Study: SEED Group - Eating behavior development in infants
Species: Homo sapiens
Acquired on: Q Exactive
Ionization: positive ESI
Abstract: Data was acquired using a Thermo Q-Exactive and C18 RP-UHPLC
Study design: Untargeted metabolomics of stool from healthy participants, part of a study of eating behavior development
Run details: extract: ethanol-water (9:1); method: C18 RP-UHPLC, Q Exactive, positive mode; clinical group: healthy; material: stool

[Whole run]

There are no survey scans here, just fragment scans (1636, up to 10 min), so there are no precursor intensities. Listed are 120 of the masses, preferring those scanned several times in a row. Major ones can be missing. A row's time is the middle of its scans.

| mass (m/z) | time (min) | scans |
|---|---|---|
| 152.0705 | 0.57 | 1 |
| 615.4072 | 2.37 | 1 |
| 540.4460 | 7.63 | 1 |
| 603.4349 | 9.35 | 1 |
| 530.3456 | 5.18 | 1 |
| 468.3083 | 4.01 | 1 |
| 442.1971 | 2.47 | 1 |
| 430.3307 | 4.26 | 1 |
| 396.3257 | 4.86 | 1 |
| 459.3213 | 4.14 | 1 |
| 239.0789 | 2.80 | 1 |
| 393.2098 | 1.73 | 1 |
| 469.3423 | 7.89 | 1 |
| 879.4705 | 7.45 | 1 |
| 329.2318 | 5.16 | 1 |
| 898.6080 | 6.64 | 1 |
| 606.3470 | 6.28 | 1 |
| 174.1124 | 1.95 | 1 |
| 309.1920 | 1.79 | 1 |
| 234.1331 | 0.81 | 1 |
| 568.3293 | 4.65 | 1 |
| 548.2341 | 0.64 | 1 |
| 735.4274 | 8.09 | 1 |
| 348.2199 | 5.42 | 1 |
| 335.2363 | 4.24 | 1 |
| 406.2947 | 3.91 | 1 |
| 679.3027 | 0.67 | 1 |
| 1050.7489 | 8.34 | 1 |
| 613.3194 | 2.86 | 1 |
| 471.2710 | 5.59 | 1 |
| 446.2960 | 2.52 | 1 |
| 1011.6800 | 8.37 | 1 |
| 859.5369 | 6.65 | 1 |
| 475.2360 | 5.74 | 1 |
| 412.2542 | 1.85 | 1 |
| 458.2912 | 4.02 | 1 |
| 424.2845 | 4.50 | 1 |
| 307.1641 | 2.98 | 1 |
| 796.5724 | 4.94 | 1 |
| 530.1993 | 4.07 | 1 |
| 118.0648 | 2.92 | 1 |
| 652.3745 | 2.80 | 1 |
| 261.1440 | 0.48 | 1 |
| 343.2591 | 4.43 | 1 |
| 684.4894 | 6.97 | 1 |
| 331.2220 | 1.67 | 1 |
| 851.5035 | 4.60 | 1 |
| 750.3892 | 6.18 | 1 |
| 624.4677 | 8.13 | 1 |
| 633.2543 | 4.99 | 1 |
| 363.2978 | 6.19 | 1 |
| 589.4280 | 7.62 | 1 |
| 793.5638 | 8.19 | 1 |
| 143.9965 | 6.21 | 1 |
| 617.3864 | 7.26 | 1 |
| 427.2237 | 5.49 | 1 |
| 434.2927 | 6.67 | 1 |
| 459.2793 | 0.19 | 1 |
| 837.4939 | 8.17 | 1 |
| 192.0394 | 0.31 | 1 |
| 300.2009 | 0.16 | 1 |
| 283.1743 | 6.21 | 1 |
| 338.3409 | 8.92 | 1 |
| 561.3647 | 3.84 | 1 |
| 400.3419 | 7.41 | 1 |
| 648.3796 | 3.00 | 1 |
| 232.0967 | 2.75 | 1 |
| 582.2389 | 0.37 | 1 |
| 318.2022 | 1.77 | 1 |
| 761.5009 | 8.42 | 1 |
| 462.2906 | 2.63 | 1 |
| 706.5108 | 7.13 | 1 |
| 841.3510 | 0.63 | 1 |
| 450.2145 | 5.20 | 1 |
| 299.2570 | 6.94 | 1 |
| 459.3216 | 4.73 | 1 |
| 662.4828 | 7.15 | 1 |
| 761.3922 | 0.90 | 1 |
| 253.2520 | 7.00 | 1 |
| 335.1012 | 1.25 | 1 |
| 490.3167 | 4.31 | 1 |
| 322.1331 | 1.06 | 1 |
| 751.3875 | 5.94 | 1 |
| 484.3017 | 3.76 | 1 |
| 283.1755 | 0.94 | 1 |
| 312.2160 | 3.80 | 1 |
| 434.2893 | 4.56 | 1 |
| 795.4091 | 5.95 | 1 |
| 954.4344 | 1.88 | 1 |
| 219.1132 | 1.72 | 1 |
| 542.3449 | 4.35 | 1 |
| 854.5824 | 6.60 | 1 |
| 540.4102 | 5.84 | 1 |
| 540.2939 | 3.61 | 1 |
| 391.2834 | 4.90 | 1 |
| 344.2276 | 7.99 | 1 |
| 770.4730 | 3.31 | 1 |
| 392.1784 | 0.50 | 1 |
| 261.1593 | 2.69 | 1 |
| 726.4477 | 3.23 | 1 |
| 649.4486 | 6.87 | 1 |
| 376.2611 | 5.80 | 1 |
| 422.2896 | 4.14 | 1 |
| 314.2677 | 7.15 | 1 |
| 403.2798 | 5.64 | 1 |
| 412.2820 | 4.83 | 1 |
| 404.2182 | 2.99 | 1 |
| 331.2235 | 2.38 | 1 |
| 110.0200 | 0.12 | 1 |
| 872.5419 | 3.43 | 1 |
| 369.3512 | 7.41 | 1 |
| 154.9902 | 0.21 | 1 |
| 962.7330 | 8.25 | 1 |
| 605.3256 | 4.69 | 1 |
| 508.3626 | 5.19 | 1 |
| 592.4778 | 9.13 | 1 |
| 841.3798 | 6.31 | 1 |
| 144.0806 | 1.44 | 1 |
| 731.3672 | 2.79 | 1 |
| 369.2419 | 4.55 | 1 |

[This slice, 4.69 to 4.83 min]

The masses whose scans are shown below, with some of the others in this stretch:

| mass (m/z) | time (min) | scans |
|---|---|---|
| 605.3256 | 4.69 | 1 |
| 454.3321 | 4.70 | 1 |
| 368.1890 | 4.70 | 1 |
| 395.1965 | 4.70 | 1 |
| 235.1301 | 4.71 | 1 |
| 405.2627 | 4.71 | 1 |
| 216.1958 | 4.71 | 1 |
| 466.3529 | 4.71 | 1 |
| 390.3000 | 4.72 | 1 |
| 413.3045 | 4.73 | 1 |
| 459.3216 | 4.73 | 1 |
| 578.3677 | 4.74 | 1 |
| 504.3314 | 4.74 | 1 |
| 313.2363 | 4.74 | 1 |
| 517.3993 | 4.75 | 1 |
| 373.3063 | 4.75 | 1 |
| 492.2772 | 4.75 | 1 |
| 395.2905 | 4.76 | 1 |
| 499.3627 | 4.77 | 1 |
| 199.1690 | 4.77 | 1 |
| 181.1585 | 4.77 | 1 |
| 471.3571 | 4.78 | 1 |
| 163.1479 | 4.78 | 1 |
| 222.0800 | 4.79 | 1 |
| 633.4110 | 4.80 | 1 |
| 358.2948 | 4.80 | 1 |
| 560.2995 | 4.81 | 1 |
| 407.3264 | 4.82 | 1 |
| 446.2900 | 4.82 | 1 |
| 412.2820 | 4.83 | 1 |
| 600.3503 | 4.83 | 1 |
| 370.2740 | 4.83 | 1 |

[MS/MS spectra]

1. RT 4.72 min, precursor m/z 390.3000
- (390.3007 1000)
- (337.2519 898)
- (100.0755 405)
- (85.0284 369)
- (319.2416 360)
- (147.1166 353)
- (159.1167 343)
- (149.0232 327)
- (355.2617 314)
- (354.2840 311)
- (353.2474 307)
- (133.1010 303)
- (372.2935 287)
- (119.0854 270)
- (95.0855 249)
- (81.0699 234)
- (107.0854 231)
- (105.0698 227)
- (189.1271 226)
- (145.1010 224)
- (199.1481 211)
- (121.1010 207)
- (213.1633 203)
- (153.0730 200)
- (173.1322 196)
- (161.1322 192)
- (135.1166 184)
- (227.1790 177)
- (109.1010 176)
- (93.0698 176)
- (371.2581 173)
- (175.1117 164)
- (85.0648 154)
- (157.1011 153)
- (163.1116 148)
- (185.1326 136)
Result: Likely formula C24H39NO3 ([M+H]+, ion C24H40NO3+). Confidence 0.80. Likely class: Steroids and steroid derivatives.
Chance of each structure for C24H39NO3 [M+H]+:
CC(CCC(N)=O)C1CCC2C3CCC4CC(=O)CCC4(C)C3CC(O)C12C (in silico), p=10%
none of these, p=90%
Fragment ions:
81.0699 = C6H9+
85.0284 = C4H5O2+
85.0648 = C5H9O+
93.0698 = C7H9+
95.0855 = C7H11+
100.0755 = C5H10NO+
105.0698 = C8H9+
107.0854 = C8H11+
109.1010 = C8H13+
119.0854 = C9H11+
121.1010 = C9H13+
135.1166 = C10H15+
145.1010 = C11H13+
147.1166 = C11H15+
149.0232 = C8H5O3+
157.1011 = C12H13+
159.1167 = C12H15+
161.1322 = C12H17+
163.1116 = C11H15O+
173.1322 = C13H17+
175.1117 = C12H15O+
185.1326 = C14H17+
189.1271 = C13H17O+
199.1481 = C15H19+
213.1633 = C16H21+
227.1790 = C17H23+
319.2416 = C24H31+
337.2519 = C24H33O+ (2 H2O + NH3 lost)
355.2617 = C24H35O2+ (H2O + NH3 lost)
390.3007 = C24H40NO3+ precursor

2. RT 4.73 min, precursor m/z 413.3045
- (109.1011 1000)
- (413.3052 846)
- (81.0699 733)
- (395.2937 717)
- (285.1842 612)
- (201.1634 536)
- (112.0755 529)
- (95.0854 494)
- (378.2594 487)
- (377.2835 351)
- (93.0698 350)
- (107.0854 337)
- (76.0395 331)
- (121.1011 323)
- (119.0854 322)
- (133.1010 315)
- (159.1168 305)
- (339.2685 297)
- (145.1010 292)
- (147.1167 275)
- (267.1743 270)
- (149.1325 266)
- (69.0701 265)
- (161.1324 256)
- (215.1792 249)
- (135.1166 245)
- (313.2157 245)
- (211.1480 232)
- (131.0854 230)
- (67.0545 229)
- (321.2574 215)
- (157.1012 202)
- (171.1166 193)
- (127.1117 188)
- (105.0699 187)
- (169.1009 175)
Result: Ion formula C27H41O3+; adduct and structure open. Confidence 1.00.
Fragment ions:
67.0545 = C5H7+
69.0701 = C5H9+
81.0699 = C6H9+
93.0698 = C7H9+
95.0854 = C7H11+
105.0699 = C8H9+
107.0854 = C8H11+
109.1011 = C8H13+
119.0854 = C9H11+
121.1011 = C9H13+
127.1117 = C8H15O+
131.0854 = C10H11+
135.1166 = C10H15+
145.1010 = C11H13+
147.1167 = C11H15+
149.1325 = C11H17+
157.1012 = C12H13+
159.1168 = C12H15+
161.1324 = C12H17+
169.1009 = C13H13+
171.1166 = C13H15+
201.1634 = C15H21+
211.1480 = C16H19+
215.1792 = C16H23+
267.1743 = C19H23O+
285.1842 = C19H25O2+
313.2157 = C21H29O2+
321.2574 = C24H33+ (C3H8O3 lost)
339.2685 = C24H35O+ (C3H6O2 lost)
377.2835 = C27H37O+ (2 H2O lost)
395.2937 = C27H39O2+ (H2O lost)
413.3052 = C27H41O3+ precursor

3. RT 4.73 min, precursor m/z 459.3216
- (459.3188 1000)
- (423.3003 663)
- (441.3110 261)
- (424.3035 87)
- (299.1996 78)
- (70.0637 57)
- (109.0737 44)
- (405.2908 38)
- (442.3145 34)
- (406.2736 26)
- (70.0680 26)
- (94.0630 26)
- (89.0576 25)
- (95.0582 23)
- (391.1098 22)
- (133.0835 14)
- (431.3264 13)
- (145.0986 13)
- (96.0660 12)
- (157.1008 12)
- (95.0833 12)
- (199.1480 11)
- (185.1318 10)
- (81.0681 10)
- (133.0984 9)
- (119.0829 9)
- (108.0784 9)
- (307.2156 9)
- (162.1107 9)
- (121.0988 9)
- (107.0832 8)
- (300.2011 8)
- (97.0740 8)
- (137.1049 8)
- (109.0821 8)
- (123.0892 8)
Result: Ion formula C27H43N2O4+; adduct and structure open. Confidence 0.97.
Fragment ions:
299.1996 = C20H27O2+
405.2908 = C27H37N2O+ (3 H2O lost)
423.3003 = C27H39N2O2+ (2 H2O lost)
441.3110 = C27H41N2O3+ (H2O lost)
459.3188 = C27H43N2O4+ precursor

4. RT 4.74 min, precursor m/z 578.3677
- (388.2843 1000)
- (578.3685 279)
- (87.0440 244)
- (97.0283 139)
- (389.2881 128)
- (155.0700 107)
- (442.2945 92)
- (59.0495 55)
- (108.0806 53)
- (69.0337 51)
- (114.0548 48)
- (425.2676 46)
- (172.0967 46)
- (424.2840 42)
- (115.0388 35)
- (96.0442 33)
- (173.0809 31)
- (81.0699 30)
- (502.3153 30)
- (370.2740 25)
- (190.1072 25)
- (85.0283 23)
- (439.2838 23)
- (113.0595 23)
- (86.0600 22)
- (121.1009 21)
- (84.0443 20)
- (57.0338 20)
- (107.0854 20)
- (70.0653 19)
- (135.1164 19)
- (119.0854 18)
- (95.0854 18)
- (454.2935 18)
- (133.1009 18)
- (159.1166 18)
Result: Ion formula probably C32H52NO8+. Confidence 0.53.
Fragment ions:
59.0495 = C3H7O+
69.0337 = C4H5O+
87.0440 = C4H7O2+
97.0283 = C5H5O2+
108.0806 = C7H10N+
114.0548 = C5H8NO2+
155.0700 = C8H11O3+
172.0967 = C8H14NO3+
388.2843 = C24H38NO3+
442.2945 = C27H40NO4+
578.3685 = C32H52NO8+ precursor

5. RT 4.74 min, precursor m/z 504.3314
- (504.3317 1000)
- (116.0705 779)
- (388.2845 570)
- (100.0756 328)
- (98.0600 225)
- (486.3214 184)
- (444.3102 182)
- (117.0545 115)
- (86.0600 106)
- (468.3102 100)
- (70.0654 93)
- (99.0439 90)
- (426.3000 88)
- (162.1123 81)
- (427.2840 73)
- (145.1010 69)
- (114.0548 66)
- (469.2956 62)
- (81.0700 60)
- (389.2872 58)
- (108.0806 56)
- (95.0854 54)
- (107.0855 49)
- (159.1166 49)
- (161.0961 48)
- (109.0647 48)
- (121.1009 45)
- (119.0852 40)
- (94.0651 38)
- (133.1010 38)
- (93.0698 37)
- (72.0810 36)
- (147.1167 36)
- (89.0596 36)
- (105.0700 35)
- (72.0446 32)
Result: Ion formula C29H46NO6+; adduct and structure open. Confidence 0.95.
Fragment ions:
70.0654 = C4H8N+
72.0446 = C3H6NO+
72.0810 = C4H10N+
81.0700 = C6H9+
86.0600 = C4H8NO+
93.0698 = C7H9+
94.0651 = C6H8N+
95.0854 = C7H11+
98.0600 = C5H8NO+
99.0439 = C5H7O2+
100.0756 = C5H10NO+
105.0700 = C8H9+
107.0855 = C8H11+
108.0806 = C7H10N+
109.0647 = C7H9O+
114.0548 = C5H8NO2+
116.0705 = C5H10NO2+
117.0545 = C5H9O3+
119.0852 = C9H11+
121.1009 = C9H13+
145.1010 = C11H13+
147.1167 = C11H15+
159.1166 = C12H15+
161.0961 = C11H13O+
162.1123 = C7H16NO3+
388.2845 = C24H38NO3+
426.3000 = C27H40NO3+ (C2H6O3 lost)
427.2840 = C27H39O4+ (C2H7NO2 lost)
444.3102 = C27H42NO4+ (C2H4O2 lost)
468.3102 = C29H42NO4+ (2 H2O lost)
469.2956 = C29H41O5+ (H2O + NH3 lost)
486.3214 = C29H44NO5+ (H2O lost)
504.3317 = C29H46NO6+ precursor

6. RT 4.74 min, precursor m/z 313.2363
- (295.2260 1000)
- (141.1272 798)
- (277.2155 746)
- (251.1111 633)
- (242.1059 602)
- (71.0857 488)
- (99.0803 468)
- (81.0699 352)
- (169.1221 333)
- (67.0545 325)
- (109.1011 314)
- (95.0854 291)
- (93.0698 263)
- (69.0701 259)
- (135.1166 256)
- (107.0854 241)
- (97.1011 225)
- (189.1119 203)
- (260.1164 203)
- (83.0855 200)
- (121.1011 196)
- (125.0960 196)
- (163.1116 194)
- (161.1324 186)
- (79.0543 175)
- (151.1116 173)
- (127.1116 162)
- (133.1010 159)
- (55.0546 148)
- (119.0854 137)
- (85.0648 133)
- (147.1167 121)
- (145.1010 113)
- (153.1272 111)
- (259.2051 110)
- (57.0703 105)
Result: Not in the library, but it fragments like FA 18:2;O offset by +15.9949 = +O. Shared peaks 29, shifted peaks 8. Formula C18H32O4, [M+H]+. The scaffold is a hypothesis.
Fragment ions:
55.0546 = C4H7+
57.0703 = C4H9+
67.0545 = C5H7+
69.0701 = C5H9+
71.0857 = C5H11+
79.0543 = C6H7+
81.0699 = C6H9+
83.0855 = C6H11+
85.0648 = C5H9O+
93.0698 = C7H9+
95.0854 = C7H11+
97.1011 = C7H13+
99.0803 = C6H11O+
107.0854 = C8H11+
109.1011 = C8H13+
119.0854 = C9H11+
121.1011 = C9H13+
125.0960 = C8H13O+
127.1116 = C8H15O+
135.1166 = C10H15+
145.1010 = C11H13+
147.1167 = C11H15+
151.1116 = C10H15O+
153.1272 = C10H17O+
161.1324 = C12H17+
163.1116 = C11H15O+
169.1221 = C10H17O2+
259.2051 = C18H27O+ (3 H2O lost)
277.2155 = C18H29O2+ (2 H2O lost)
295.2260 = C18H31O3+ (H2O lost)

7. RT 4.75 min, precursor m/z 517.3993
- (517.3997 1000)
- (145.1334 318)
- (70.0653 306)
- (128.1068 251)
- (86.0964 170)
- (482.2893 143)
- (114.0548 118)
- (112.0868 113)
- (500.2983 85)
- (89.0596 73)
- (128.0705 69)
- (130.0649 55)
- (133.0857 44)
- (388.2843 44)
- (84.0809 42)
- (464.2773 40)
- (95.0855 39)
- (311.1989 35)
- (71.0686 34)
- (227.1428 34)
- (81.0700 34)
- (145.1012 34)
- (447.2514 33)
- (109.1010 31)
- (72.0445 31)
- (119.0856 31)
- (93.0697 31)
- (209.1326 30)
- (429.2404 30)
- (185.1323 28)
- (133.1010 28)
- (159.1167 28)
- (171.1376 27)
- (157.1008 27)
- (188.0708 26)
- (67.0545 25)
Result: Likely formula C31H52N2O4 ([M+H]+, ion C31H53N2O4+). Confidence 0.82. Likely class: Steroids and steroid derivatives.
Chance of each structure for C31H52N2O4 [M+H]+:
CC(=O)NCCCCCNC(=O)CCC(C)C1CCC2C3C(=O)CC4CC(O)CCC4(C)C3CCC12C (in silico), p=6%
CC(=O)NCCCCCNC(=O)CCC(C)C1CCC2C3CCC4CC(O)CCC4(C)C3CC(=O)C12C (in silico), p=4%
none of these, p=90%
Fragment ions:
67.0545 = C5H7+
70.0653 = C4H8N+
72.0445 = C3H6NO+
81.0700 = C6H9+
84.0809 = C5H10N+
86.0964 = C5H12N+
93.0697 = C7H9+
95.0855 = C7H11+
109.1010 = C8H13+
114.0548 = C5H8NO2+
119.0856 = C9H11+
128.0705 = C6H10NO2+
128.1068 = C7H14NO+
130.0649 = C9H8N+
145.1012 = C11H13+
145.1334 = C7H17N2O+
157.1008 = C12H13+
159.1167 = C12H15+
171.1376 = C10H19O2+
185.1323 = C14H17+
188.0708 = C11H10NO2+
209.1326 = C16H17+
227.1428 = C16H19O+
388.2843 = C24H38NO3+
517.3997 = C31H53N2O4+ precursor

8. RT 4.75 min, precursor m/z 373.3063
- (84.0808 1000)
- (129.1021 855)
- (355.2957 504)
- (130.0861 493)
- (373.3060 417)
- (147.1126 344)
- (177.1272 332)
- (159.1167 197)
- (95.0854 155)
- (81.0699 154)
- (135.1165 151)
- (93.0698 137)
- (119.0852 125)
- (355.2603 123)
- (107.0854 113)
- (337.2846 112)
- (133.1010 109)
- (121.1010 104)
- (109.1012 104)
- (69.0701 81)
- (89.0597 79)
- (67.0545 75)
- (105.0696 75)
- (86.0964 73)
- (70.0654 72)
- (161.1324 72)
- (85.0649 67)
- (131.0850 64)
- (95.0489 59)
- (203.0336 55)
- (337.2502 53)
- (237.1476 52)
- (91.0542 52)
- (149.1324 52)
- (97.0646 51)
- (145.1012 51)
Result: Likely formula C20H40N2O4 ([M+H]+, ion C20H41N2O4+). Confidence 0.94. Likely class: Carboxylic acids and derivatives.
Chance of each structure for C20H40N2O4 [M+H]+:
3-hydroxytetradecanoyl lysine, CCCCCCCCCCCC(O)CC(=O)NC(CCCCN)C(=O)O (in silico), p=12%
none of these, p=88%
Fragment ions:
67.0545 = C5H7+
69.0701 = C5H9+
70.0654 = C4H8N+
81.0699 = C6H9+
84.0808 = C5H10N+
85.0649 = C5H9O+
86.0964 = C5H12N+
91.0542 = C7H7+
93.0698 = C7H9+
95.0489 = C6H7O+
95.0854 = C7H11+
97.0646 = C6H9O+
105.0696 = C8H9+
107.0854 = C8H11+
109.1012 = C8H13+
119.0852 = C9H11+
121.1010 = C9H13+
129.1021 = C6H13N2O+
130.0861 = C6H12NO2+
131.0850 = C10H11+
135.1165 = C10H15+
145.1012 = C11H13+
147.1126 = C6H15N2O2+
149.1324 = C11H17+
159.1167 = C12H15+
161.1324 = C12H17+
177.1272 = C12H17O+
337.2846 = C20H37N2O2+ (2 H2O lost)
355.2957 = C20H39N2O3+ (H2O lost)
373.3060 = C20H41N2O4+ precursor

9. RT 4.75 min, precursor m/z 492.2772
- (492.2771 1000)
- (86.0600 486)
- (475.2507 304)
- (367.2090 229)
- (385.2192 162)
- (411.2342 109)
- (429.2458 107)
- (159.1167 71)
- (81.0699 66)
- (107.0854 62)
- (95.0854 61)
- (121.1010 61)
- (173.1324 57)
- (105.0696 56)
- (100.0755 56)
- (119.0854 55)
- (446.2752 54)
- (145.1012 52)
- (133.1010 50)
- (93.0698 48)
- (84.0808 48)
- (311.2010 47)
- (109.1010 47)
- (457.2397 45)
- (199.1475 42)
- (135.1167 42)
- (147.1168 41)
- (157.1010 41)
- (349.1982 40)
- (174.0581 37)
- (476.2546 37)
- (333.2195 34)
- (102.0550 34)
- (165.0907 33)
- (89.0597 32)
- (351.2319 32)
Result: Ion formula probably C27H42NO5S+. Confidence 0.85.
Fragment ions:
81.0699 = C6H9+
84.0808 = C5H10N+
86.0600 = C4H8NO+
93.0698 = C7H9+
95.0854 = C7H11+
100.0755 = C5H10NO+
102.0550 = C4H8NO2+
105.0696 = C8H9+
107.0854 = C8H11+
109.1010 = C8H13+
119.0854 = C9H11+
121.1010 = C9H13+
135.1167 = C10H15+
145.1012 = C11H13+
147.1168 = C11H15+
157.1010 = C12H13+
159.1167 = C12H15+
165.0907 = C10H13O2+
173.1324 = C13H17+
174.0581 = C7H12NO2S+
199.1475 = C15H19+
311.2010 = C21H27O2+
349.1982 = C24H29S+
351.2319 = C24H31O2+
367.2090 = C24H31OS+
385.2192 = C24H33O2S+
411.2342 = C26H35O2S+
429.2458 = C26H37O3S+ (CH5NO2 lost)
457.2397 = C27H37O4S+ (H2O + NH3 lost)
475.2507 = C27H39O5S+ (NH3 lost)
492.2771 = C27H42NO5S+ precursor

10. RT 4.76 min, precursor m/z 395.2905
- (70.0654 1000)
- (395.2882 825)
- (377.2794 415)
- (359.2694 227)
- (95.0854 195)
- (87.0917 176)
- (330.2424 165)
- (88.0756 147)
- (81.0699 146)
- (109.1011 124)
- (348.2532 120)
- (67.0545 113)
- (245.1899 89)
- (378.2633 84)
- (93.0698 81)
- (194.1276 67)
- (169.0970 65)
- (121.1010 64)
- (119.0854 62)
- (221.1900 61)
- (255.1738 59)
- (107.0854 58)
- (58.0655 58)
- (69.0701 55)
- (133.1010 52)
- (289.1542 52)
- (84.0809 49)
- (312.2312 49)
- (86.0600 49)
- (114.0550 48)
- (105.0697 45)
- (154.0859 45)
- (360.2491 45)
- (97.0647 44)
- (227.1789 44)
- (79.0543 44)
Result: Ion formula C22H39N2O4+; adduct and structure open. Confidence 0.99.
Fragment ions:
58.0655 = C3H8N+
67.0545 = C5H7+
69.0701 = C5H9+
70.0654 = C4H8N+
79.0543 = C6H7+
81.0699 = C6H9+
84.0809 = C5H10N+
86.0600 = C4H8NO+
87.0917 = C4H11N2+
88.0756 = C4H10NO+
93.0698 = C7H9+
95.0854 = C7H11+
97.0647 = C6H9O+
105.0697 = C8H9+
107.0854 = C8H11+
109.1011 = C8H13+
114.0550 = C5H8NO2+
119.0854 = C9H11+
121.1010 = C9H13+
154.0859 = C8H12NO2+
169.0970 = C8H13N2O2+
221.1900 = C15H25O+
245.1899 = C17H25O+
312.2312 = C21H30NO+
330.2424 = C21H32NO2+
348.2532 = C21H34NO3+ (CH5NO lost)
359.2694 = C22H35N2O2+ (2 H2O lost)
377.2794 = C22H37N2O3+ (H2O lost)
378.2633 = C22H36NO4+ (NH3 lost)
395.2882 = C22H39N2O4+ precursor

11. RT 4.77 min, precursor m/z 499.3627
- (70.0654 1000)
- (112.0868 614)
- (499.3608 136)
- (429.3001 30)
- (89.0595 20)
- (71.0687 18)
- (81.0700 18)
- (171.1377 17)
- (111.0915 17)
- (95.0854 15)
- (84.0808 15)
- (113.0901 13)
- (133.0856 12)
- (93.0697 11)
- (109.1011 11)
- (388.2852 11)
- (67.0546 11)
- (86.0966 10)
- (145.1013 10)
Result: Low-mass fragments fit 112.0868 C5H10N3+, 70.0654 C4H8N+. No formula scored well. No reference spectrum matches.

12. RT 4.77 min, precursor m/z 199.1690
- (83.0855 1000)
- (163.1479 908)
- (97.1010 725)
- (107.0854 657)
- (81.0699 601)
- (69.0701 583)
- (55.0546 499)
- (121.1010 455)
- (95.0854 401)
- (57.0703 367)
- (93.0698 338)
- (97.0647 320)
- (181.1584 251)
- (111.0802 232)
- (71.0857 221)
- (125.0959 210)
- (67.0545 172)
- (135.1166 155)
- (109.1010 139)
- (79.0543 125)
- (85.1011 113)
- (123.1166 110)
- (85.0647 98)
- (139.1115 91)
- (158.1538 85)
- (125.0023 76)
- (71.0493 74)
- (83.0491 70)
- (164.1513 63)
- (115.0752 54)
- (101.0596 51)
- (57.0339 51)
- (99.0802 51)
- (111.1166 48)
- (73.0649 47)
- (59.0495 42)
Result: Ion formula C12H23O2+; adduct and structure open. Confidence 1.00.
Chance of each structure:
5-Dodecanolide, CCCCCCCC1CCCC(=O)O1 as [M+H]+, p=9%
3-hydroxylauric acid, CCCCCCCCCC(O)CC(=O)O as [M+H-H2O]+, p=6%
12-Hydroxy lauric acid, O=C(O)CCCCCCCCCCCO as [M+H-H2O]+, p=4%
none of these, p=81%
Fragment ions:
55.0546 = C4H7+
57.0339 = C3H5O+
57.0703 = C4H9+
59.0495 = C3H7O+
67.0545 = C5H7+
69.0701 = C5H9+
71.0493 = C4H7O+
71.0857 = C5H11+
73.0649 = C4H9O+
79.0543 = C6H7+
81.0699 = C6H9+
83.0491 = C5H7O+
83.0855 = C6H11+
85.0647 = C5H9O+
85.1011 = C6H13+
93.0698 = C7H9+
95.0854 = C7H11+
97.0647 = C6H9O+
97.1010 = C7H13+
99.0802 = C6H11O+
101.0596 = C5H9O2+ (C7H14 lost)
107.0854 = C8H11+
109.1010 = C8H13+ (C4H10O2 lost)
111.0802 = C7H11O+ (C5H12O lost)
111.1166 = C8H15+ (C4H8O2 lost)
115.0752 = C6H11O2+ (C6H12 lost)
121.1010 = C9H13+
123.1166 = C9H15+ (C3H8O2 lost)
125.0959 = C8H13O+ (C4H10O lost)
135.1166 = C10H15+
139.1115 = C9H15O+ (C3H8O lost)
163.1479 = C12H19+ (2 H2O lost)
181.1584 = C12H21O+ (H2O lost)

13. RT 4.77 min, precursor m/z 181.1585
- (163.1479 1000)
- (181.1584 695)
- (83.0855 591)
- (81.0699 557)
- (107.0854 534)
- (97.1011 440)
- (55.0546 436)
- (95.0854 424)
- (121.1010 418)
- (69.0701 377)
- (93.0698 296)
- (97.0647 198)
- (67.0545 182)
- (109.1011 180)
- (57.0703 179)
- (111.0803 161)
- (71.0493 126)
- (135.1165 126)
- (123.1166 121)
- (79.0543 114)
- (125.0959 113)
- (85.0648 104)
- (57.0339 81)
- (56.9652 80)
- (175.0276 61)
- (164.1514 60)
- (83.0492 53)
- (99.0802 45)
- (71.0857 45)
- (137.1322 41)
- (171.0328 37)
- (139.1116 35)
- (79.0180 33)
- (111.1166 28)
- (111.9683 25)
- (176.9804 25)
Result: Ion formula C12H21O+; adduct and structure open. Confidence 1.00.
Fragment ions:
55.0546 = C4H7+
57.0339 = C3H5O+
57.0703 = C4H9+
67.0545 = C5H7+
69.0701 = C5H9+
71.0493 = C4H7O+
71.0857 = C5H11+
79.0543 = C6H7+
81.0699 = C6H9+
83.0492 = C5H7O+ (C7H14 lost)
83.0855 = C6H11+ (C6H10O lost)
85.0648 = C5H9O+ (C7H12 lost)
93.0698 = C7H9+ (C5H12O lost)
95.0854 = C7H11+ (C5H10O lost)
97.0647 = C6H9O+ (C6H12 lost)
97.1011 = C7H13+ (C5H8O lost)
99.0802 = C6H11O+ (C6H10 lost)
107.0854 = C8H11+ (C4H10O lost)
109.1011 = C8H13+ (C4H8O lost)
111.0803 = C7H11O+ (C5H10 lost)
121.1010 = C9H13+ (C3H8O lost)
123.1166 = C9H15+ (C3H6O lost)
125.0959 = C8H13O+ (C4H8 lost)
135.1165 = C10H15+ (C2H6O lost)
137.1322 = C10H17+ (C2H4O lost)
163.1479 = C12H19+ (H2O lost)
181.1584 = C12H21O+ precursor

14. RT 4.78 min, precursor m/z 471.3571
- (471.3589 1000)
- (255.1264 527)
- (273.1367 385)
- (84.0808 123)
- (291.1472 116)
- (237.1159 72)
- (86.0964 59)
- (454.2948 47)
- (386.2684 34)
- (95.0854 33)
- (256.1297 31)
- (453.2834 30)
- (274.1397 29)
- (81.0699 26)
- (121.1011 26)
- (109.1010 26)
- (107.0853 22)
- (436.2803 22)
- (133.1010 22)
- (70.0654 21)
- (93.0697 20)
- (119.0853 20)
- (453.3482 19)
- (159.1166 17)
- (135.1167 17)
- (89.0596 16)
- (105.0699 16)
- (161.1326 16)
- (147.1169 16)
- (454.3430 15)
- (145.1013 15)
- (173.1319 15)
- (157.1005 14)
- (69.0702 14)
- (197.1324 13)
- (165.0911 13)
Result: Ion formula probably C29H47N2O3+. This scan alone may not settle the call.

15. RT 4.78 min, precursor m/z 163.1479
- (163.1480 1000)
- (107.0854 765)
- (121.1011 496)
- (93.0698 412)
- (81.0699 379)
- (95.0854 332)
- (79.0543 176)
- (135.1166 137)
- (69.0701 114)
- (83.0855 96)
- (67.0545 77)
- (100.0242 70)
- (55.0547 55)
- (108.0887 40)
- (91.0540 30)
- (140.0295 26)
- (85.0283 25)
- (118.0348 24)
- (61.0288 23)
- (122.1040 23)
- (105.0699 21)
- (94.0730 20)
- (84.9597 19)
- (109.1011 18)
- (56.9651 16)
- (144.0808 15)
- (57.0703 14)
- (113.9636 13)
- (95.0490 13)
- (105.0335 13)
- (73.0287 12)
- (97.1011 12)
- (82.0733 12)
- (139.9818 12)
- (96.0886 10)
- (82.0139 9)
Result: Ion formula C12H19+; adduct and structure open. Confidence 1.00.
Fragment ions:
55.0547 = C4H7+
67.0545 = C5H7+ (C7H12 lost)
69.0701 = C5H9+ (C7H10 lost)
79.0543 = C6H7+ (C6H12 lost)
81.0699 = C6H9+ (C6H10 lost)
83.0855 = C6H11+ (C6H8 lost)
93.0698 = C7H9+ (C5H10 lost)
95.0854 = C7H11+ (C5H8 lost)
107.0854 = C8H11+ (C4H8 lost)
121.1011 = C9H13+ (C3H6 lost)
135.1166 = C10H15+ (C2H4 lost)
163.1480 = C12H19+ precursor

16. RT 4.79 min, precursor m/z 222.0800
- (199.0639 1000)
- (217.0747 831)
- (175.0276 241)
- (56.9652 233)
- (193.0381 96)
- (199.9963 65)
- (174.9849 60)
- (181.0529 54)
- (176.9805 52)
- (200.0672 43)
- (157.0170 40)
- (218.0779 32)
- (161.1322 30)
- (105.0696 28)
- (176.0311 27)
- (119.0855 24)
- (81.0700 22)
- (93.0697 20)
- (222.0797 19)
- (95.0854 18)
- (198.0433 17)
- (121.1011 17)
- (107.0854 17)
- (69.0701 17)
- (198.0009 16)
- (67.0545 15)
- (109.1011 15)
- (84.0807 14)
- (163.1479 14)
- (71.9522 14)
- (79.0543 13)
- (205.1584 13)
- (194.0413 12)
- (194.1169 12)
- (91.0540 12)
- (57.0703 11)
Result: Probably not a sample metabolite as such: calcium adduct ion, CaC10H16NO2+. Confidence 0.53.

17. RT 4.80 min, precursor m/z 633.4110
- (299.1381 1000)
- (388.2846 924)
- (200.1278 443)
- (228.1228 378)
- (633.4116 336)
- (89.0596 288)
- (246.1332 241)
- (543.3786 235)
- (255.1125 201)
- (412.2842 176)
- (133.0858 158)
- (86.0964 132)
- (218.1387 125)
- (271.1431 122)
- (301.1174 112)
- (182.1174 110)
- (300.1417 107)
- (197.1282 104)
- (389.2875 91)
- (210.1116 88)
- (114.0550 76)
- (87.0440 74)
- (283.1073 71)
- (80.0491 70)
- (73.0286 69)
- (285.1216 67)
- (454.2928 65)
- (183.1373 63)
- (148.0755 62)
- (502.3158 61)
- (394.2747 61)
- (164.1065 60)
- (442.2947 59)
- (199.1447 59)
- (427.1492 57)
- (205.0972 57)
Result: Low-mass fragments fit 114.0550 C5H8NO2+, 89.0596 C4H9O2+, 87.0440 C4H7O2+, 86.0964 C5H12N+, 80.0491 C5H6N+, 73.0286 C3H5O2+. Formula candidates: C35H57N2O8+ 0.34. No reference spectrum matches.

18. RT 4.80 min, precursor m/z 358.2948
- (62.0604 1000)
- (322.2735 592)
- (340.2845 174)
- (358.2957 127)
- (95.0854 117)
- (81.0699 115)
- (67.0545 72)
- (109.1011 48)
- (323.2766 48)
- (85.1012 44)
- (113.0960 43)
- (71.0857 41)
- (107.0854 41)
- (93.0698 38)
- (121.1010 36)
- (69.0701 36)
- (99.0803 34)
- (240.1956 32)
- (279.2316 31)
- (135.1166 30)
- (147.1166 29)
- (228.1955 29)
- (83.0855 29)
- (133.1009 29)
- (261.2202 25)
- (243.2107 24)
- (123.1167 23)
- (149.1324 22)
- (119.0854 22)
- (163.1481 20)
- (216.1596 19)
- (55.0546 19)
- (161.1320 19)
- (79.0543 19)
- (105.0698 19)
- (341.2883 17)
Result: Ion formula C20H40NO4+; adduct and structure open. Confidence 0.99. Likely class: Organonitrogen compounds.
Fragment ions:
62.0604 = C2H8NO+
67.0545 = C5H7+
71.0857 = C5H11+
81.0699 = C6H9+
85.1012 = C6H13+
95.0854 = C7H11+
107.0854 = C8H11+
109.1011 = C8H13+
113.0960 = C7H13O+
322.2735 = C20H36NO2+ (2 H2O lost)
340.2845 = C20H38NO3+ (H2O lost)
358.2957 = C20H40NO4+ precursor

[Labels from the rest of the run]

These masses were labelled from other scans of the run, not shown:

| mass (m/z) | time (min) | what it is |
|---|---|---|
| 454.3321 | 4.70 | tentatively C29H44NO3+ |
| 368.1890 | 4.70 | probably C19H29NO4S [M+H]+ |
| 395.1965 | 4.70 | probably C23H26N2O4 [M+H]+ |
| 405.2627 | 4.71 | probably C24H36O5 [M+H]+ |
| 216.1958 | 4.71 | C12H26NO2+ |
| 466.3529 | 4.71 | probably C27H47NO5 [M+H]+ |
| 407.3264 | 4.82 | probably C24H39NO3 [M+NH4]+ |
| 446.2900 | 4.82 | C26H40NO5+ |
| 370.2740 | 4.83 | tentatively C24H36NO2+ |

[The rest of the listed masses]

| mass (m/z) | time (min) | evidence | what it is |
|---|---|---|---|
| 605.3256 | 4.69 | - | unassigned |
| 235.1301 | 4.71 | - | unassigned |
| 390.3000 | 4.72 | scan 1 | probably C24H39NO3 [M+H]+ |
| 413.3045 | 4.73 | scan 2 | C27H41O3+ |
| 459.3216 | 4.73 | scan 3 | C27H43N2O4+ |
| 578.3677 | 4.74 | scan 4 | tentatively C32H52NO8+ |
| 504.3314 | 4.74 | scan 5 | C29H46NO6+ |
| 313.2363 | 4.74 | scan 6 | probably C18H32O4 [M+H]+ |
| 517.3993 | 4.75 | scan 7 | probably C31H52N2O4 [M+H]+ |
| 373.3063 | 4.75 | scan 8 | probably C20H40N2O4 [M+H]+ |
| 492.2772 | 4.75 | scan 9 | tentatively C27H42NO5S+ |
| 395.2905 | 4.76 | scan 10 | C22H39N2O4+ |
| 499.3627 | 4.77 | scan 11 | unassigned |
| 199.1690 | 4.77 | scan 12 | C12H23O2+ |
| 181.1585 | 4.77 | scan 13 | C12H21O+ |
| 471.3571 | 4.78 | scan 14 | tentatively C29H47N2O3+ |
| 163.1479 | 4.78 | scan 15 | C12H19+ |
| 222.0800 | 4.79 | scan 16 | probably a calcium adduct ion |
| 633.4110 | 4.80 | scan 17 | unassigned |
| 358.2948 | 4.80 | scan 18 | C20H40NO4+ |
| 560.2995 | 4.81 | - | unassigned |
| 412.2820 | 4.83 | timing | probably [M+Na]+ of the molecule that gives 407.3264 (C24H39NO3) |
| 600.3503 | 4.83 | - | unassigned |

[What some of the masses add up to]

- At 4.82 min, 2 masses probably come from one molecule, C24H39NO3: 407.3264 [M+NH4]+ and 412.2820 [M+Na]+.